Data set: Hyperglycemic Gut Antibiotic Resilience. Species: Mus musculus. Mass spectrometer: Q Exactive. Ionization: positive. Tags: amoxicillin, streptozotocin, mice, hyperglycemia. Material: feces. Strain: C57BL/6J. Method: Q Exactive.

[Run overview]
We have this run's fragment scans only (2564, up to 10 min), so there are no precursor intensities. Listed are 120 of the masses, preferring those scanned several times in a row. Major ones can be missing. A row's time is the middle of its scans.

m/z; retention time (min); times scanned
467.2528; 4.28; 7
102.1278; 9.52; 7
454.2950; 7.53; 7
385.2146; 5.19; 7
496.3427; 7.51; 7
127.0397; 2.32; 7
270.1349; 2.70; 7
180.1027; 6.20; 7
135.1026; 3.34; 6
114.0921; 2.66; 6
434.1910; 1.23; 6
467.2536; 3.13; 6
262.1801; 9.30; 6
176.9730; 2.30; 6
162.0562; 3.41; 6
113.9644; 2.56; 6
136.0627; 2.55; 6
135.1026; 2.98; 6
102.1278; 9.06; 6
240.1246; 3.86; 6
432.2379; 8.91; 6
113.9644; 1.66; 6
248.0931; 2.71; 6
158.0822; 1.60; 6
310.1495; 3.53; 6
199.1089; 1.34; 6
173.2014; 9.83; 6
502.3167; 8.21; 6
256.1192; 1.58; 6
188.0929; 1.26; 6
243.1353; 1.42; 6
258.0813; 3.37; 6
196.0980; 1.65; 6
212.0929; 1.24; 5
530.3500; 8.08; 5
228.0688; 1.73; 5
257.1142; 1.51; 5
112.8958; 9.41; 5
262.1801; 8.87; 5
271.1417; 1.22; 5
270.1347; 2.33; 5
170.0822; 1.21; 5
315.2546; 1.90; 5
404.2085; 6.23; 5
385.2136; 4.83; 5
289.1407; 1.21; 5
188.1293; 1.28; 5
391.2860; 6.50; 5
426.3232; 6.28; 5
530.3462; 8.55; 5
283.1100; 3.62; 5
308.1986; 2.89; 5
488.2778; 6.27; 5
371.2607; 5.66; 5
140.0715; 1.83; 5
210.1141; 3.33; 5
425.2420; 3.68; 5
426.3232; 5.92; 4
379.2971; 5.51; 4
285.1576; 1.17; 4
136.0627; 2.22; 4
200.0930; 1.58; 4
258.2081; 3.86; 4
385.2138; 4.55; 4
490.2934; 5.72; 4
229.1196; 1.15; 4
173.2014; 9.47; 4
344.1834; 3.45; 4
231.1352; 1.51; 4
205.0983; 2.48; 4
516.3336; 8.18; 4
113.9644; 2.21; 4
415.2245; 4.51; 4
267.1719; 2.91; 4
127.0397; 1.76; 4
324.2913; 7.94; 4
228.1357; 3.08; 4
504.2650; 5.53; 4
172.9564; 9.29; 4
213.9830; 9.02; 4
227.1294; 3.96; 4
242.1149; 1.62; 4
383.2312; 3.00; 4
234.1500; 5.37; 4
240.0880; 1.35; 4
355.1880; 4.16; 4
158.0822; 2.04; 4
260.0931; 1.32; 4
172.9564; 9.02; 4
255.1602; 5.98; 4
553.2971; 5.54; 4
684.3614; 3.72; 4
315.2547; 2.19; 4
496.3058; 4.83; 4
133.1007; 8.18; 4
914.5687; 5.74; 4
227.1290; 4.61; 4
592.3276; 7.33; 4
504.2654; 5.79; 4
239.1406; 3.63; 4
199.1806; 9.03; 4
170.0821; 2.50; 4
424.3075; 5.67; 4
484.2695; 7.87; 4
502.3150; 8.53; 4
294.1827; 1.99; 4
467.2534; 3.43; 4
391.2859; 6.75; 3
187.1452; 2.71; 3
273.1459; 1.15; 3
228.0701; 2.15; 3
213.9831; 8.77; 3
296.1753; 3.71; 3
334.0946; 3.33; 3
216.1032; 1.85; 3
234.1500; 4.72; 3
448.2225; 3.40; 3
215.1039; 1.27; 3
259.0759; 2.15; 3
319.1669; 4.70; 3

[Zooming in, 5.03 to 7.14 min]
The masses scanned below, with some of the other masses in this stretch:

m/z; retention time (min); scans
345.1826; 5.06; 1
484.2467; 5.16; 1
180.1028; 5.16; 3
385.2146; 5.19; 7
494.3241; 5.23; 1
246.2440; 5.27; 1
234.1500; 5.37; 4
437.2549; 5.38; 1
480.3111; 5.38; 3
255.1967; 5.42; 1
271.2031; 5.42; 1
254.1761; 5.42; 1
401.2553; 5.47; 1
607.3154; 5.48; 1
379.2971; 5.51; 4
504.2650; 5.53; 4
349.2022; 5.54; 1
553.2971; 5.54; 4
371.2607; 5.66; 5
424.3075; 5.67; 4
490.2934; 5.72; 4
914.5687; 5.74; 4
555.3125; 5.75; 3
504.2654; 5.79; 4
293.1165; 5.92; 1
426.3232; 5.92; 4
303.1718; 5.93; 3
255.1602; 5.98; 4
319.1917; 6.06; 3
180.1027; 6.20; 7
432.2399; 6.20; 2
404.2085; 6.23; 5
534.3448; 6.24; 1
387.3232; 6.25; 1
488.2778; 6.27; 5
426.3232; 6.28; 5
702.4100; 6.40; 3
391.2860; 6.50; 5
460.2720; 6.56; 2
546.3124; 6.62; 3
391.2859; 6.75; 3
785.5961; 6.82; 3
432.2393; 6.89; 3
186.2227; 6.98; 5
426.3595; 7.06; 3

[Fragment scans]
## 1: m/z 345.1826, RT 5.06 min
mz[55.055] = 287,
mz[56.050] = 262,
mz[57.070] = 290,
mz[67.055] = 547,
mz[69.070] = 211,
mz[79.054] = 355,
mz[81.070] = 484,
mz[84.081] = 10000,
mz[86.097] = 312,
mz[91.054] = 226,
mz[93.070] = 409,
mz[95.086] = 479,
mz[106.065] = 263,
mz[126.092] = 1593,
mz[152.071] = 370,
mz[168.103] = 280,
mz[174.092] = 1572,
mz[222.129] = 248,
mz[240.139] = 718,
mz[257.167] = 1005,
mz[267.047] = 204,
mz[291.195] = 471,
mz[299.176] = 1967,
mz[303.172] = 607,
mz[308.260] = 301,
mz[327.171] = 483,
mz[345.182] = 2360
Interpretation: Ion formula probably C19H25N2O4+.
Peak assignments: 67.055 = C5H7+ | 81.070 = C6H9+ | 84.081 = C5H10N+ | 93.070 = C7H9+ | 95.086 = C7H11+ | 126.092 = C7H12NO+ | 174.092 = C11H12NO+ | 240.139 = C16H18NO+ | 257.167 = C16H21N2O+ (C3H4O3 lost) | 299.176 = C18H23N2O2+ (CH2O2 lost) | 303.172 = C17H23N2O3+ (C2H2O lost) | 327.171 = C19H23N2O3+ (H2O lost) | 345.182 = precursor

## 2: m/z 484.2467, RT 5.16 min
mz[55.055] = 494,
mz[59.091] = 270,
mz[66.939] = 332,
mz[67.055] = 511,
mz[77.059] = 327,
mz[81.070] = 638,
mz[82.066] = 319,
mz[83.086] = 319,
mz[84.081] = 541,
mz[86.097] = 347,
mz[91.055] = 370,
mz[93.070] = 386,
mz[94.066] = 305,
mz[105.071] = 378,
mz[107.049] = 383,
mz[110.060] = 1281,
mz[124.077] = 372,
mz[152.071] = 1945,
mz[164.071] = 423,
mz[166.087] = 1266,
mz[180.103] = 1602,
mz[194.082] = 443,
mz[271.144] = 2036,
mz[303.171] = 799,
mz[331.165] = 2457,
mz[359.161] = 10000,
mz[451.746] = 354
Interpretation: Ion C26H34N3O6+, likely [M+H]+ of C26H33N3O6; structure open.
Peak assignments: 55.055 = C4H7+ | 67.055 = C5H7+ | 81.070 = C6H9+ | 84.081 = C5H10N+ | 110.060 = C6H8NO+ | 152.071 = C8H10NO2+ | 164.071 = C9H10NO2+ | 166.087 = C9H12NO2+ | 180.103 = C10H14NO2+ | 194.082 = C10H12NO3+ | 271.144 = C16H19N2O2+ | 303.171 = C17H23N2O3+ | 331.165 = C18H23N2O4+ | 359.161 = C19H23N2O5+

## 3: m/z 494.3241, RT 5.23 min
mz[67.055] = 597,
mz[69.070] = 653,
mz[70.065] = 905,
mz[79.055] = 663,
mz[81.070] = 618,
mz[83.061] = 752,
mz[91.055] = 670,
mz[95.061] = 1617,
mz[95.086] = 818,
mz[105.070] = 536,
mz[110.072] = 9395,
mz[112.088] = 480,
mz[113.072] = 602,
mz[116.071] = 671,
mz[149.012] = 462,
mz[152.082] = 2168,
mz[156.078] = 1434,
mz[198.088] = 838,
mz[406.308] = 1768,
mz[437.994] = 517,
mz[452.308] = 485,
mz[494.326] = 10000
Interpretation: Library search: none. Tentative formulas, best first: C26H44N3O6+ 0.21. Fragments with one fitting formula: 152.082 C7H10N3O+, 116.071 C5H10NO2+, 113.072 C5H9N2O+, 105.070 C8H9+, 95.086 C7H11+, 95.061 C5H7N2+, 91.055 C7H7+, 83.061 C4H7N2+, 81.070 C6H9+, 79.055 C6H7+, 70.065 C4H8N+, 69.070 C5H9+, 67.055 C5H7+.

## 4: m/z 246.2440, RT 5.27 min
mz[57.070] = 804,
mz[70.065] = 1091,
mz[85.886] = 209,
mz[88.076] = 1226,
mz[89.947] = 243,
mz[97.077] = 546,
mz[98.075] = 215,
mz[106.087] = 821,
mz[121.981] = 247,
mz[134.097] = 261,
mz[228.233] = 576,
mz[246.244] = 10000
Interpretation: The ion is C14H32NO2+.
Peak assignments: 57.070 = C4H9+ | 228.233 = C14H30NO+ (H2O lost) | 246.244 = precursor

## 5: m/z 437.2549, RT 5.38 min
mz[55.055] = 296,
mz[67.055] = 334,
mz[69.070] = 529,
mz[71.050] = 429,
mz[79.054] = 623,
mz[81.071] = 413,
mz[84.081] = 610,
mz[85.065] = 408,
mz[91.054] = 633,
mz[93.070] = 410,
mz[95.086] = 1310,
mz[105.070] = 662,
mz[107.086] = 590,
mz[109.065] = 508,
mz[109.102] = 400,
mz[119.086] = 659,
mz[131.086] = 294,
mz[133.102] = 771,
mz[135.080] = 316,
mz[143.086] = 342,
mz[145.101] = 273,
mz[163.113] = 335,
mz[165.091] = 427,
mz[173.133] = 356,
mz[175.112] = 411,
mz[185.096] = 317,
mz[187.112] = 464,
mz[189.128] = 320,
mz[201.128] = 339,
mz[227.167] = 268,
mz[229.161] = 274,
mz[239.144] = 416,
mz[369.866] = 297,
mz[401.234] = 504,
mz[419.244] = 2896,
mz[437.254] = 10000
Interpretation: Precursor ion composition C24H37O7+; no structure assigned.
Peak assignments: 55.055 = C4H7+ | 67.055 = C5H7+ | 69.070 = C5H9+ | 71.050 = C4H7O+ | 79.054 = C6H7+ | 81.071 = C6H9+ | 85.065 = C5H9O+ | 91.054 = C7H7+ | 93.070 = C7H9+ | 95.086 = C7H11+ | 105.070 = C8H9+ | 107.086 = C8H11+ | 109.065 = C7H9O+ | 109.102 = C8H13+ | 119.086 = C9H11+ | 131.086 = C10H11+ | 133.102 = C10H13+ | 135.080 = C9H11O+ | 143.086 = C11H11+ | 145.101 = C11H13+ | 163.113 = C11H15O+ | 165.091 = C10H13O2+ | 173.133 = C13H17+ | 175.112 = C12H15O+ | 185.096 = C13H13O+ | 187.112 = C13H15O+ | 189.128 = C13H17O+ | 201.128 = C14H17O+ | 239.144 = C17H19O+ | 401.234 = C24H33O5+ (2 H2O lost) | 419.244 = C24H35O6+ (H2O lost) | 437.254 = precursor

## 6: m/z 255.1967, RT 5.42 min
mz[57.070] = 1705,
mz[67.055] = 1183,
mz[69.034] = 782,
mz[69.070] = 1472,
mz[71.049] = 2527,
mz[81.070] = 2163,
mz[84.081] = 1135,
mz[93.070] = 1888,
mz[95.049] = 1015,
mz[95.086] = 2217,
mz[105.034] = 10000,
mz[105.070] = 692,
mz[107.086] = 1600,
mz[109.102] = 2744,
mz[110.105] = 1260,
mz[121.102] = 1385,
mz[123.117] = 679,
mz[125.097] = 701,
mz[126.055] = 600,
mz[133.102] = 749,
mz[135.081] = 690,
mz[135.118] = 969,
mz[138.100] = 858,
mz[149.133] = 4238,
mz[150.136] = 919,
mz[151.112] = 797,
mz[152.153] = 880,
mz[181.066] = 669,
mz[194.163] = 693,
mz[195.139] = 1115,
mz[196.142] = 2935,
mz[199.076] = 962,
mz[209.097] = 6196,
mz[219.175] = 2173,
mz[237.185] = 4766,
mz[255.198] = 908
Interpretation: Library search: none. No formula scored well. Neutral losses: H2O to 237.185, 2 H2O to 219.175. Fragments with one fitting formula: 149.133 C11H17+, 135.118 C10H15+, 125.097 C8H13O+, 123.117 C9H15+, 121.102 C9H13+, 109.102 C8H13+, 107.086 C8H11+, 95.086 C7H11+, 95.049 C6H7O+, 93.070 C7H9+, 81.070 C6H9+, 71.049 C4H7O+, 69.070 C5H9+, 69.034 C4H5O+, 67.055 C5H7+, 57.070 C4H9+.

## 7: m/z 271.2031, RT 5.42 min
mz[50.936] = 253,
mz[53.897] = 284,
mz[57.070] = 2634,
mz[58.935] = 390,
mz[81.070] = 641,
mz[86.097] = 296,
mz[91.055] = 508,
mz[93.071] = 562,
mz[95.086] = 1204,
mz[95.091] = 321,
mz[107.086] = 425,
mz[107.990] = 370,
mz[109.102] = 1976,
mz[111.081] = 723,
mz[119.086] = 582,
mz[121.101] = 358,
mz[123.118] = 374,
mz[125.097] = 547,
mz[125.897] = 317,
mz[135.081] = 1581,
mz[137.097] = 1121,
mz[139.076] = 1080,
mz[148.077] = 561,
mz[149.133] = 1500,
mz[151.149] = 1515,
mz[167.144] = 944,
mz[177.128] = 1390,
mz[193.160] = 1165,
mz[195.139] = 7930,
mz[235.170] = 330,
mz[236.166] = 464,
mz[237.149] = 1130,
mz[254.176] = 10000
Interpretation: Ion C14H27N2O3+, likely [M+NH4]+ of C14H23NO3; structure open.
Peak assignments: 57.070 = C4H9+ | 81.070 = C6H9+ | 91.055 = C7H7+ | 93.071 = C7H9+ | 95.086 = C7H11+ | 107.086 = C8H11+ | 109.102 = C8H13+ | 111.081 = C7H11O+ | 119.086 = C9H11+ | 125.097 = C8H13O+ | 135.081 = C9H11O+ | 137.097 = C9H13O+ | 139.076 = C8H11O2+ | 148.077 = C9H10NO+ | 149.133 = C11H17+ | 151.149 = C11H19+ | 167.144 = C11H19O+ | 177.128 = C12H17O+ | 193.160 = C13H21O+ (CH6N2O2 lost) | 195.139 = C12H19O2+ (C2H8N2O lost) | 236.166 = C14H22NO2+ (H2O + NH3 lost) | 254.176 = C14H24NO3+ (NH3 lost)

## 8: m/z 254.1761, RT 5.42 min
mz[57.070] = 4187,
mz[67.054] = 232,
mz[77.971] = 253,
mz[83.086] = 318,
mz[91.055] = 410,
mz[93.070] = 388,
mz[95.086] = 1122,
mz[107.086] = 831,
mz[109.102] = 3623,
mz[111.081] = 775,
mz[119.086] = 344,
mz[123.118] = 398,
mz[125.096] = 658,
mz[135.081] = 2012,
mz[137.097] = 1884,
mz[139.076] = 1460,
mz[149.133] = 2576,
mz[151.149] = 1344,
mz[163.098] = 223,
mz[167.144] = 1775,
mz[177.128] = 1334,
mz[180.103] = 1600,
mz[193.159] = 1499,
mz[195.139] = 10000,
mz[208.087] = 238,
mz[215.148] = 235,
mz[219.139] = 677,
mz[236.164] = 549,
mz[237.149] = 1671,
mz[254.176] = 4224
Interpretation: Comes out with scan 7, and the two masses fit one molecule, C14H23NO3, as [M+NH4]+ there and [M+H]+ here. That would make the ion C14H24NO3+.
Peak assignments: 57.070 = C4H9+ | 91.055 = C7H7+ | 95.086 = C7H11+ | 107.086 = C8H11+ | 109.102 = C8H13+ | 111.081 = C7H11O+ | 125.096 = C8H13O+ | 135.081 = C9H11O+ | 137.097 = C9H13O+ | 139.076 = C8H11O2+ | 149.133 = C11H17+ | 151.149 = C11H19+ | 167.144 = C11H19O+ (C3H5NO2 lost) | 177.128 = C12H17O+ (C2H7NO2 lost) | 180.103 = C10H14NO2+ (C4H10O lost) | 193.159 = C13H21O+ (CH3NO2 lost) | 195.139 = C12H19O2+ (C2H5NO lost) | 219.139 = C14H19O2+ (H2O + NH3 lost) | 237.149 = C14H21O3+ (NH3 lost) | 254.176 = precursor

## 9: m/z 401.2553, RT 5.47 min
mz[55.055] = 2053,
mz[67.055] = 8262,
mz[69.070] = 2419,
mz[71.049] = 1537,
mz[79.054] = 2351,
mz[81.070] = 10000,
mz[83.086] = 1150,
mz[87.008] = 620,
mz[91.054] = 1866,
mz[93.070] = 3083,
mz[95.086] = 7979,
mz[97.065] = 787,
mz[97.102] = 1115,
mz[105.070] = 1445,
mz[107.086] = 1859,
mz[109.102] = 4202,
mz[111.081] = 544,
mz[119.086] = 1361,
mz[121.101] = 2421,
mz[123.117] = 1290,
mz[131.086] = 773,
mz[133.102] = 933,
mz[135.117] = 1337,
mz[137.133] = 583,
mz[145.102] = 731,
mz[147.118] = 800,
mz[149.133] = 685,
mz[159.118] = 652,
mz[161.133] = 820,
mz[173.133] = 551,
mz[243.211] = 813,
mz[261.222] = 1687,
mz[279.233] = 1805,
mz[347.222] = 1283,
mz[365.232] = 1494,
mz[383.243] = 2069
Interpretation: Ion C21H37O7+, likely [M+H]+ of C21H36O7; structure open.
Peak assignments: 55.055 = C4H7+ | 67.055 = C5H7+ | 69.070 = C5H9+ | 71.049 = C4H7O+ | 79.054 = C6H7+ | 81.070 = C6H9+ | 83.086 = C6H11+ | 87.008 = C3H3O3+ | 91.054 = C7H7+ | 93.070 = C7H9+ | 95.086 = C7H11+ | 97.065 = C6H9O+ | 97.102 = C7H13+ | 105.070 = C8H9+ | 107.086 = C8H11+ | 109.102 = C8H13+ | 111.081 = C7H11O+ | 119.086 = C9H11+ | 121.101 = C9H13+ | 123.117 = C9H15+ | 131.086 = C10H11+ | 133.102 = C10H13+ | 135.117 = C10H15+ | 137.133 = C10H17+ | 145.102 = C11H13+ | 147.118 = C11H15+ | 149.133 = C11H17+ | 159.118 = C12H15+ | 161.133 = C12H17+ | 173.133 = C13H17+ | 243.211 = C18H27+ | 261.222 = C18H29O+ | 279.233 = C18H31O2+ | 347.222 = C21H31O4+ (3 H2O lost) | 365.232 = C21H33O5+ (2 H2O lost) | 383.243 = C21H35O6+ (H2O lost)

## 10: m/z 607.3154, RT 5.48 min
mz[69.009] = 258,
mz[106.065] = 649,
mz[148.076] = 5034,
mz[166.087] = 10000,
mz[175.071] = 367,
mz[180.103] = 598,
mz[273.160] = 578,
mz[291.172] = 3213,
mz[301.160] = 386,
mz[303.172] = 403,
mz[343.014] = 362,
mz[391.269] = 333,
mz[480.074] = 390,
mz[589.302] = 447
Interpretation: Ion C33H43N4O7+, likely [M+H]+ of C33H42N4O7; structure open.
Peak assignments: 106.065 = C7H8N+ | 148.076 = C9H10NO+ | 166.087 = C9H12NO2+ | 180.103 = C10H14NO2+ | 273.160 = C16H21N2O2+ | 291.172 = C16H23N2O3+ | 303.172 = C17H23N2O3+ | 589.302 = C33H41N4O6+ (H2O lost)

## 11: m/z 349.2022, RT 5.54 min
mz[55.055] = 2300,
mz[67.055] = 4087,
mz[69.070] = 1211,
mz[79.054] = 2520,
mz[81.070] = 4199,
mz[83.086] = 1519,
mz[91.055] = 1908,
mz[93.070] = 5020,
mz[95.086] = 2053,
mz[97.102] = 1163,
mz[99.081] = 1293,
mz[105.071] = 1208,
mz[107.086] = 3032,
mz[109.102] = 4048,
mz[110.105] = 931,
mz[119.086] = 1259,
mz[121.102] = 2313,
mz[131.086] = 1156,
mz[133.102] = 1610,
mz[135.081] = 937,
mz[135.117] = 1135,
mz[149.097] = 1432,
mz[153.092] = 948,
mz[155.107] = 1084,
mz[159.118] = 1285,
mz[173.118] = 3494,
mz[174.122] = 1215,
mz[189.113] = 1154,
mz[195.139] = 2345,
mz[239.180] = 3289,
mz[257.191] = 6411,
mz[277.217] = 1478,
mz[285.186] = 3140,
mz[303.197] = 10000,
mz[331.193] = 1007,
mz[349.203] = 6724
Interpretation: Ion C20H29O5+, likely [M+H]+ of C20H28O5; structure open.
Peak assignments: 55.055 = C4H7+ | 67.055 = C5H7+ | 69.070 = C5H9+ | 79.054 = C6H7+ | 81.070 = C6H9+ | 83.086 = C6H11+ | 91.055 = C7H7+ | 93.070 = C7H9+ | 95.086 = C7H11+ | 97.102 = C7H13+ | 99.081 = C6H11O+ | 105.071 = C8H9+ | 107.086 = C8H11+ | 109.102 = C8H13+ | 119.086 = C9H11+ | 121.102 = C9H13+ | 131.086 = C10H11+ | 133.102 = C10H13+ | 135.081 = C9H11O+ | 135.117 = C10H15+ | 149.097 = C10H13O+ | 153.092 = C9H13O2+ | 155.107 = C9H15O2+ | 159.118 = C12H15+ | 173.118 = C9H17O3+ | 189.113 = C9H17O4+ | 195.139 = C12H19O2+ | 239.180 = C18H23+ | 257.191 = C18H25O+ (C2H4O4 lost) | 277.217 = C18H29O2+ (C2O3 lost) | 285.186 = C19H25O2+ (CH2O2 + H2O lost) | 303.197 = C19H27O3+ (CH2O2 lost) | 331.193 = C20H27O4+ (H2O lost) | 349.203 = precursor

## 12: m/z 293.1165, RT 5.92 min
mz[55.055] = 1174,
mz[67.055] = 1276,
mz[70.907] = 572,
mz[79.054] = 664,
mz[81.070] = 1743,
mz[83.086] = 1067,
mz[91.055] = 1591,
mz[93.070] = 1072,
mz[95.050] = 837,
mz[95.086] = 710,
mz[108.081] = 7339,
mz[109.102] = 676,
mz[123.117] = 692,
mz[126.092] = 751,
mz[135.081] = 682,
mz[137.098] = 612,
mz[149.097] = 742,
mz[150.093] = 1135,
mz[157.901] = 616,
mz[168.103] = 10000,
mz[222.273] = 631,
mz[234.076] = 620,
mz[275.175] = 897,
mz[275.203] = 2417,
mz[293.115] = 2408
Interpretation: The ion is C14H22KO4+. This ion alone may not settle the call. Some main peaks are unassigned, so the spectrum may be mixed.

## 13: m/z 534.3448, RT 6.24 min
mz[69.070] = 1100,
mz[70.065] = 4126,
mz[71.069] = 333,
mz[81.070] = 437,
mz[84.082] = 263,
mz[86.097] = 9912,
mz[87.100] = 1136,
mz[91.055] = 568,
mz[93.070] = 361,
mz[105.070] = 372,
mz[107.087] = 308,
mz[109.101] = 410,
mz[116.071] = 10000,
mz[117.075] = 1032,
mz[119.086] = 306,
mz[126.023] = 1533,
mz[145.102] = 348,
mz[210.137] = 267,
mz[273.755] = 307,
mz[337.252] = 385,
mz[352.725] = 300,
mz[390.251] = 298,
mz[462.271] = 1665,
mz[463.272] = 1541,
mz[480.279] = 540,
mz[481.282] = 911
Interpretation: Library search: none. Tentative formulas, best first: C30H48NO7+ 0.60. Under C30H48NO7+: fragment formulas: 463.272 C26H39O7+, 116.071 C5H10NO2+, 109.101 C8H13+, 91.055 C7H7+, 86.097 C5H12N+, 81.070 C6H9+, 70.065 C4H8N+, 69.070 C5H9+.

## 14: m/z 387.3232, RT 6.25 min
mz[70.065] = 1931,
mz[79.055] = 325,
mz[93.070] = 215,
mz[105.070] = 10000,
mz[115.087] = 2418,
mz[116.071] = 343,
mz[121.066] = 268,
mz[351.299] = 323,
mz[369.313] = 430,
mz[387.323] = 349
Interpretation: [M+H]+ of C21H42N2O4; probably 3-hydroxyhexadecanoyl ornithine, CCCCCCCCCCCCCC(O)CC(=O)NC(CCCN)C(=O)O or a near isomer.
Structure candidates for C21H42N2O4 [M+H]+, most likely first: 3-hydroxyhexadecanoyl ornithine, CCCCCCCCCCCCCC(O)CC(=O)NC(CCCN)C(=O)O (0.13) | not listed (0.87)
Peak assignments: 70.065 = C4H8N+ | 105.070 = C8H9+ | 115.087 = C5H11N2O+ | 369.313 = C21H41N2O3+ (H2O lost) | 387.323 = precursor

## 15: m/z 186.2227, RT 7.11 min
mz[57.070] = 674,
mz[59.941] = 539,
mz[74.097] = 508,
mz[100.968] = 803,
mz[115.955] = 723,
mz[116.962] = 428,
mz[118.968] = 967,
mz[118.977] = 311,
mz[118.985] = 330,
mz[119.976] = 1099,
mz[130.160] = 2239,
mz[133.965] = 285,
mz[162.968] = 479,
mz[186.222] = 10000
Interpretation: The ion is C12H28N+.

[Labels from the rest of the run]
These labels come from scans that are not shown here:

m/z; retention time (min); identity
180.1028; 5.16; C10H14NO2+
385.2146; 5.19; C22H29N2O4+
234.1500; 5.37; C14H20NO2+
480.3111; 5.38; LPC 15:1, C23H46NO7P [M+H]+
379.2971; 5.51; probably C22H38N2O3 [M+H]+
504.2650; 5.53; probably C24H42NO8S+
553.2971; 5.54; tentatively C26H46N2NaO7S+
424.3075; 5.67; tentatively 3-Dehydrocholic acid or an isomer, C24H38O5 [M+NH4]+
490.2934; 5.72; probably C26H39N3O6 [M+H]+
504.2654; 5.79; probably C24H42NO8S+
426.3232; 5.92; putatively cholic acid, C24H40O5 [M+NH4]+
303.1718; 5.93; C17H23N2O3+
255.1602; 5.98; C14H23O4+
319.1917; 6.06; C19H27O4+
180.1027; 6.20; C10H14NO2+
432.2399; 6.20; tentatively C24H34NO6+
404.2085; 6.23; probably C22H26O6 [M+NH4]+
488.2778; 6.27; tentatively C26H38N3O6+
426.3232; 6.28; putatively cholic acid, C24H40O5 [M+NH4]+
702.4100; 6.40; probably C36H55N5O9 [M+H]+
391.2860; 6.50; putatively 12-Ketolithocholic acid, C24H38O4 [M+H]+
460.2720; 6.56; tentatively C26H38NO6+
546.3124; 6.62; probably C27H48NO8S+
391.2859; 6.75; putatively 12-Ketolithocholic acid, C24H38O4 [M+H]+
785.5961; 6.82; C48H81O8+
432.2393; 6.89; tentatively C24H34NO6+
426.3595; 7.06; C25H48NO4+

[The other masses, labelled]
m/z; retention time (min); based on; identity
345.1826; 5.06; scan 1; tentatively C19H25N2O4+
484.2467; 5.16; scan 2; probably C26H33N3O6 [M+H]+
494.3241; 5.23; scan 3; no label
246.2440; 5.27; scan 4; C14H32NO2+
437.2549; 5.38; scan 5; C24H37O7+
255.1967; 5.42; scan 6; no label
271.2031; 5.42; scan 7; probably C14H23NO3 [M+NH4]+
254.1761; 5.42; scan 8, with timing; probably [M+H]+ of the molecule that gives 271.2031 (C14H23NO3)
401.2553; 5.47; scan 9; probably C21H36O7 [M+H]+
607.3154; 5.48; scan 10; probably C33H42N4O7 [M+H]+
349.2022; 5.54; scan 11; probably C20H28O5 [M+H]+
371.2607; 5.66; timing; probably [M+H-2H2O]+ of the molecule that gives 424.3075 (tentatively 3-Dehydrocholic acid or an isomer)
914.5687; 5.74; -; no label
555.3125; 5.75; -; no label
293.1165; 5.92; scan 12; probably C14H22KO4+ (the spectrum may be mixed)
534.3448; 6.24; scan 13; no label
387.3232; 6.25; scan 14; likely 3-hydroxyhexadecanoyl ornithine or an isomer, C21H42N2O4 [M+H]+
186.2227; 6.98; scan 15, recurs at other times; probably C12H28N+ (perhaps background, or a peak's tail)

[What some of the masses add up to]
- At 5.42 min, 2 masses probably come from one molecule, C14H23NO3: 271.2031 [M+NH4]+ and 254.1761 [M+H]+.
- At 5.67 min, 2 masses probably come from one molecule, tentatively 3-Dehydrocholic acid or an isomer (C24H38O5): 424.3075 [M+NH4]+ and 371.2607 [M+H-2H2O]+.